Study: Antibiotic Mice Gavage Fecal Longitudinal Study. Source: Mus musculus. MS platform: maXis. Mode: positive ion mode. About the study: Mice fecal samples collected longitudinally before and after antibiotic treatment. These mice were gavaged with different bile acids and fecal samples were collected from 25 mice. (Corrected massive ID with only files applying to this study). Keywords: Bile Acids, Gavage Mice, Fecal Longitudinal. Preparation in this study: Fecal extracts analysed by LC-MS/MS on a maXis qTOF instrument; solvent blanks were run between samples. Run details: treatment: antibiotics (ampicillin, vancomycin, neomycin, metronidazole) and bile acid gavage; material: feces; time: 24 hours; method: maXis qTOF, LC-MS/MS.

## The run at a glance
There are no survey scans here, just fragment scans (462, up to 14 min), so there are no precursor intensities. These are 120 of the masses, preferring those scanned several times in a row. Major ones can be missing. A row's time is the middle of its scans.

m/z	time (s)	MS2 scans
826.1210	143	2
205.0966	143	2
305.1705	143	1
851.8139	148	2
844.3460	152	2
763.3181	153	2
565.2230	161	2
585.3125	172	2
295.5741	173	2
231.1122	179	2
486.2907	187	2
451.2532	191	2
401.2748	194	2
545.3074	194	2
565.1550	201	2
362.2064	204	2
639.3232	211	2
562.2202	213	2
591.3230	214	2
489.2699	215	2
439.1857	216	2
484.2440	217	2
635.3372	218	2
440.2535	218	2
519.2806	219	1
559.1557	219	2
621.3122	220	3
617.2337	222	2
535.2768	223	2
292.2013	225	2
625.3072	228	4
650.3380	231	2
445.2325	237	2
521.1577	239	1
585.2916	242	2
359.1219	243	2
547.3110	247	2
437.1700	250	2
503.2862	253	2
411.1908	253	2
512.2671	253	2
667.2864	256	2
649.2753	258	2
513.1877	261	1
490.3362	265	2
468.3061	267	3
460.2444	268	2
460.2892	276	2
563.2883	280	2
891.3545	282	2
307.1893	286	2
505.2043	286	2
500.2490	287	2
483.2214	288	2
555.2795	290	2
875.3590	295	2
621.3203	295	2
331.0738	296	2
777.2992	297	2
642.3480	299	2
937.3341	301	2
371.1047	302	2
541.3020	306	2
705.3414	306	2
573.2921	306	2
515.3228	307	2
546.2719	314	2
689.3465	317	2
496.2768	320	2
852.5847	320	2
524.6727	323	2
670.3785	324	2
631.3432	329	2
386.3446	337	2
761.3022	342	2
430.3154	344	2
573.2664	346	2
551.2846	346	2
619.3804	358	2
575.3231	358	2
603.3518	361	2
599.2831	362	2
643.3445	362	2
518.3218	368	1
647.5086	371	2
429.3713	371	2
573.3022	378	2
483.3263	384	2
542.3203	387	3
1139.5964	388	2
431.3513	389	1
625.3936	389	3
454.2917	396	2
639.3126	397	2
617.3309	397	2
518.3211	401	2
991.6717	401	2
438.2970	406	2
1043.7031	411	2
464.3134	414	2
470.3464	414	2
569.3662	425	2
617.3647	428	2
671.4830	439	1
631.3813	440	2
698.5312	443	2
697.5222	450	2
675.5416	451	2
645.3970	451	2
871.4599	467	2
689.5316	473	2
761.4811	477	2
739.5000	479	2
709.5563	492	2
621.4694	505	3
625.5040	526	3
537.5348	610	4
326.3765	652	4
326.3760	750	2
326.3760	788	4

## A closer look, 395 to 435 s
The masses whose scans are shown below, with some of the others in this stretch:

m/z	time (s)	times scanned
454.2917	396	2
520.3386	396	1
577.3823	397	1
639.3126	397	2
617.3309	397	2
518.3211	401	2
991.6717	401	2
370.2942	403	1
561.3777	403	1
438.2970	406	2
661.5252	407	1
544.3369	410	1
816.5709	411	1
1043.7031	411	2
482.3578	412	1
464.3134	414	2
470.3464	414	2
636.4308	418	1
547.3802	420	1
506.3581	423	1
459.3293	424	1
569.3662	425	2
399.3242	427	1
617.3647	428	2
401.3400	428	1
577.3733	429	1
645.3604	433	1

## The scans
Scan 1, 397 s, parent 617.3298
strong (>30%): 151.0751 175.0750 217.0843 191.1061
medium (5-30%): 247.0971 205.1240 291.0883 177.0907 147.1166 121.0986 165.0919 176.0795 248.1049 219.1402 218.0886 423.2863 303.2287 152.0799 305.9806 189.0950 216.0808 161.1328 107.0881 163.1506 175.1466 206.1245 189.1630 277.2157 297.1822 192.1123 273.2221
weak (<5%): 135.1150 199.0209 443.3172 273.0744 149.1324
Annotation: Ion formula probably C34H49O10+.
Peak formulas, by exact mass: 443.3172 C28H43O4+ | 277.2157 C18H29O2+ | 273.2221 C19H29O+ | 247.0971 C14H15O4+ | 191.1061 C12H15O2+ | 189.1630 C14H21+ | 177.0907 C11H13O2+ | 175.0750 C11H11O2+ | 165.0919 C10H13O2+ | 161.1328 C12H17+ | 151.0751 C9H11O2+ | 149.1324 C11H17+ | 147.1166 C11H15+

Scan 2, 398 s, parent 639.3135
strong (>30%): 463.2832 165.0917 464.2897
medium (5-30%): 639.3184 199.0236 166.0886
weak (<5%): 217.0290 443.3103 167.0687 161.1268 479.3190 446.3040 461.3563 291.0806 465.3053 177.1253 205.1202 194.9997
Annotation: Ion formula probably C34H48NaO10+.
Peak formulas, by exact mass: 639.3184 precursor | 464.2897 C28H41NaO4+• | 463.2832 C28H40NaO4+ | 199.0236 C8H7O6+ | 165.0917 C10H13O2+

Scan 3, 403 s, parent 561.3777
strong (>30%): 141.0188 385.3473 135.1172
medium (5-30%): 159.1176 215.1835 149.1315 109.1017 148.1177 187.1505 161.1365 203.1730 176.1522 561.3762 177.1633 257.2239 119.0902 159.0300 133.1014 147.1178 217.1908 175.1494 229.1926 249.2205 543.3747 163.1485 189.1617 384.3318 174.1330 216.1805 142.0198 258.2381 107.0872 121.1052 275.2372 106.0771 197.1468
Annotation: Ion formula probably C33H53O7+. This scan alone may not settle the call.
Peak formulas, by exact mass: 561.3762 precursor | 385.3473 C27H45O+ | 275.2372 C19H31O+ | 249.2205 C17H29O+ | 177.1633 C13H21+ | 163.1485 C12H19+ | 159.1176 C12H15+ | 147.1178 C11H15+ | 141.0188 C6H5O4+ | 135.1172 C10H15+ | 133.1014 C10H13+ | 109.1017 C8H13+

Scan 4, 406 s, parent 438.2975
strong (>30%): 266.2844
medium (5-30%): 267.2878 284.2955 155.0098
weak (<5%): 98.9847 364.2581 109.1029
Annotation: Tentatively the lipid LPE O-16:1 (C21H44NO6P, [M+H]+). This scan alone may not settle the call.
Peak formulas, by exact mass: 284.2955 C18H38NO+ | 266.2844 C18H36N+ | 155.0098 C3H8O5P+ | 98.9847 H4O4P+

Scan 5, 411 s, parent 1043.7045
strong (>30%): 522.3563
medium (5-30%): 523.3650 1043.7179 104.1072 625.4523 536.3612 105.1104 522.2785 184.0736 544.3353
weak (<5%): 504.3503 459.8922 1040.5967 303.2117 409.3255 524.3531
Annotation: Ion formula C52H105N2O14P2+; adduct and structure open. Much of the strong signal is not assigned to this ion.

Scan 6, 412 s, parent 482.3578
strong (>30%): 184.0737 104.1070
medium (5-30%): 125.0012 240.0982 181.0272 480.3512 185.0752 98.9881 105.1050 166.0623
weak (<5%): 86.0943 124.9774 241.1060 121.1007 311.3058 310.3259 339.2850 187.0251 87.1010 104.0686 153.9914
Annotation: Tentatively the lipid LPC O-16:0 (C24H52NO6P, [M+H]+). This scan alone may not settle the call.
Peak formulas, by exact mass: 184.0737 C5H15NO4P+ | 166.0623 C5H13NO3P+ | 121.1007 C9H13+ | 104.1070 C5H14NO+

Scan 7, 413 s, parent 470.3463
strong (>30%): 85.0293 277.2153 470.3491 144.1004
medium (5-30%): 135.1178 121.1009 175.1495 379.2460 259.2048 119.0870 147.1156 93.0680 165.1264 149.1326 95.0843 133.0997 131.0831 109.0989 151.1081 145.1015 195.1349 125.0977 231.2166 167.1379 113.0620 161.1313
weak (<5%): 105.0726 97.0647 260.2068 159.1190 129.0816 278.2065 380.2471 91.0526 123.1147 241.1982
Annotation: Ion formula probably C26H48NO6+. This scan alone may not settle the call.
Peak formulas, by exact mass: 470.3491 precursor | 277.2153 C18H29O2+ | 149.1326 C11H17+ | 135.1178 C10H15+ | 121.1009 C9H13+ | 97.0647 C6H9O+ | 85.0293 C4H5O2+

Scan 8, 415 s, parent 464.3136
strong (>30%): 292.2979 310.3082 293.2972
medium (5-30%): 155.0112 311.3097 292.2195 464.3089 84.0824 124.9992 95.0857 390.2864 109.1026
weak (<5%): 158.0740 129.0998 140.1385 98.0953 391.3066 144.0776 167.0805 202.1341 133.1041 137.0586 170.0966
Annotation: Ion formula C23H47NO6P+; adduct and structure open. This scan alone may not settle the call.

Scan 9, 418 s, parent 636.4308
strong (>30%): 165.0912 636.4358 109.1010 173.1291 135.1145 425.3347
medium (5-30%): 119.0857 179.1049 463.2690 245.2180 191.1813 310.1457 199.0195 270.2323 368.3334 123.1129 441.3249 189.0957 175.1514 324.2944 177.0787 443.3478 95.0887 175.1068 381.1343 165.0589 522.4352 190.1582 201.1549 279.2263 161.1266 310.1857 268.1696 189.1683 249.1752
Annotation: Fragments with one fitting formula: 119.0857 C9H11+, 109.1010 C8H13+. Formula: undetermined. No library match.

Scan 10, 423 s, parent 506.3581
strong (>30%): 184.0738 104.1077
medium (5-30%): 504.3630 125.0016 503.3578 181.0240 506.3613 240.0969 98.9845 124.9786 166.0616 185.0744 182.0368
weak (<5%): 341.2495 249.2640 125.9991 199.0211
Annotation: C26H53NO6P+; most likely C26H52NO6P as [M+H]+. No structure assigned. Class: Glycerophospholipids. This scan alone may not settle the call.
Peak formulas, by exact mass: 506.3613 precursor | 341.2495 C23H33O2+ | 184.0738 C5H15NO4P+ | 104.1077 C5H14NO+ | 98.9845 H4O4P+

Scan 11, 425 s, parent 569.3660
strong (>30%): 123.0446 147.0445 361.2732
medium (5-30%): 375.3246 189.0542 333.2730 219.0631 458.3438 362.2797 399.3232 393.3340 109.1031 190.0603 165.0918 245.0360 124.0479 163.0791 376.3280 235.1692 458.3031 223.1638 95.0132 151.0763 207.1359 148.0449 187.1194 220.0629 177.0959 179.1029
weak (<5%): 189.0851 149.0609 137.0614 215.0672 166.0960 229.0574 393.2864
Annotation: Ion formula probably C31H53O9+.
Peak formulas, by exact mass: 393.2864 C20H41O7+ | 375.3246 C25H43O2+ | 361.2732 C23H37O3+ | 235.1692 C15H23O2+ | 189.0542 C11H9O3+ | 165.0918 C10H13O2+ | 151.0763 C9H11O2+ | 147.0445 C9H7O2+ | 123.0446 C7H7O2+ | 95.0132 C5H3O2+

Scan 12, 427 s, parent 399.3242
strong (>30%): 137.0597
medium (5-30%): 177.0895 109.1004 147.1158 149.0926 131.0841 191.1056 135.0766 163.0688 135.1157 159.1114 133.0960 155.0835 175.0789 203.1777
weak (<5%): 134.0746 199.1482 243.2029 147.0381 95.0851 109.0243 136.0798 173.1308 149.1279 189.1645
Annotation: Ion formula probably C27H43O2+.
Peak formulas, by exact mass: 199.1482 C15H19+ | 137.0597 C8H9O2+ | 109.1004 C8H13+ | 95.0851 C7H11+
Structure candidates for C27H42O2 [M+H]+, most likely first: 6% CC(C)CCCC(C)C1CCC2C3CCC45OC4C(=O)C=CC5(C)C3CCC12C | 4% CC(C)=CCCC(C)CCCC(C)=CCCC1(C)CCc2cc(O)cc(C)c2O1 (in silico) | 3% CC(=CCCC1(C)CCc2cc(O)cc(C)c2O1)CCC=C(C)CCCC(C)C | 87% not listed

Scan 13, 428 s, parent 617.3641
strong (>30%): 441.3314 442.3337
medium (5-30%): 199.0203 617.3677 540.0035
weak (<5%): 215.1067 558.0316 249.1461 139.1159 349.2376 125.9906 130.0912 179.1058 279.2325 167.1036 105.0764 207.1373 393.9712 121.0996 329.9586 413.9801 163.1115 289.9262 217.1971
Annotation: Ion formula probably C33H54NaO9+. This scan alone may not settle the call.

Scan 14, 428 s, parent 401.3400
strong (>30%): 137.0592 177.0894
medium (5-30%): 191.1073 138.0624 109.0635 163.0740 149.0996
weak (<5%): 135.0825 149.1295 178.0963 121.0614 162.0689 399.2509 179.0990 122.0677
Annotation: Ion formula probably C27H45O2+. This scan alone may not settle the call.
Peak formulas, by exact mass: 191.1073 C12H15O2+ | 137.0592 C8H9O2+
Structure candidates for C27H44O2 [M+H]+, most likely first: 11% 2,8-dimethyl-2-(4,8,12-trimethyltridecyl)chromen-6-ol, Cc1cc(O)cc2c1OC(C)(CCCC(C)CCCC(C)CCCC(C)C)C=C2 | 4% CC(=CCCC1(C)CCc2cc(O)cc(C)c2O1)CCCC(C)CCCC(C)C | 3% CC(=CCCC(C)CCCC1(C)CCc2cc(O)cc(C)c2O1)CCCC(C)C | 3% CC(C)=CCCC(C)CCCC(C)CCCC1(C)CCc2cc(O)cc(C)c2O1 | 79% not listed

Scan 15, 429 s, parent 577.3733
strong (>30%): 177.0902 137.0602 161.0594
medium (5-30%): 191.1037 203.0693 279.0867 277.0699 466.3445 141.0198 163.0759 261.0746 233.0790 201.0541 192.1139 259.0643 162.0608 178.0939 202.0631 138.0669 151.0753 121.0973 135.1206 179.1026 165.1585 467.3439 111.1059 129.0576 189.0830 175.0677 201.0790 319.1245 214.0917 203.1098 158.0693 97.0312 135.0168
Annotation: Fragments with one fitting formula: 137.0602 C8H9O2+, 121.0973 C4H13N2O2+. Formula: undetermined. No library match.

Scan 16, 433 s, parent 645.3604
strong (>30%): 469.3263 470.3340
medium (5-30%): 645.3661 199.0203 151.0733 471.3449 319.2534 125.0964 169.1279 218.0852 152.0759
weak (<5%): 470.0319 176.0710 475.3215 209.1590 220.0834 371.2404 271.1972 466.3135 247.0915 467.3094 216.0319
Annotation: Ion formula C34H54NaO10+; adduct and structure open. This scan alone may not settle the call.

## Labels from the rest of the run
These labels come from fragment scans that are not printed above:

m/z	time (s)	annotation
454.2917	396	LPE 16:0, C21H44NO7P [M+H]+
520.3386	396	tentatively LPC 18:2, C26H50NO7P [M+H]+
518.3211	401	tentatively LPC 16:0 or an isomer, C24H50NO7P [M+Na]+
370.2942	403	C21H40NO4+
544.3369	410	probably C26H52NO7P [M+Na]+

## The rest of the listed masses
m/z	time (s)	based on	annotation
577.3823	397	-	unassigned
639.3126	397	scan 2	tentatively C34H48NaO10+
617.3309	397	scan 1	tentatively C34H49O10+
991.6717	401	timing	probably [2M+H]+ of the molecule that gives 518.3211 (tentatively LPC 16:0 or an isomer)
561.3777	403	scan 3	tentatively C33H53O7+
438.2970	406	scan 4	tentatively LPE O-16:1, C21H44NO6P [M+H]+
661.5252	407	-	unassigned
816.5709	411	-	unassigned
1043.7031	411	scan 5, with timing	probably [2M+H]+ of the molecule that gives 544.3369 (C26H52NO7P)
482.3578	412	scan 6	tentatively LPC O-16:0, C24H52NO6P [M+H]+
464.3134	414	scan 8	probably C23H47NO6P+
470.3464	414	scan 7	tentatively C26H48NO6+
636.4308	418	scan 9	unassigned
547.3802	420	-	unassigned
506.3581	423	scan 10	probably C26H52NO6P [M+H]+
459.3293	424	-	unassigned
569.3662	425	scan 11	tentatively C31H53O9+
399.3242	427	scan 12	tentatively C27H43O2+
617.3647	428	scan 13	tentatively C33H54NaO9+
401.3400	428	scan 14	tentatively C27H45O2+
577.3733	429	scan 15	unassigned
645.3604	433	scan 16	probably C34H54NaO10+

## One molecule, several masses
- At 401 s, 2 masses probably come from one molecule, tentatively LPC 16:0 or an isomer (C24H50NO7P): 518.3211 [M+Na]+ and 991.6717 [2M+H]+.
- At 410 s, 2 masses probably come from one molecule, C26H52NO7P: 544.3369 [M+Na]+ and 1043.7031 [2M+H]+.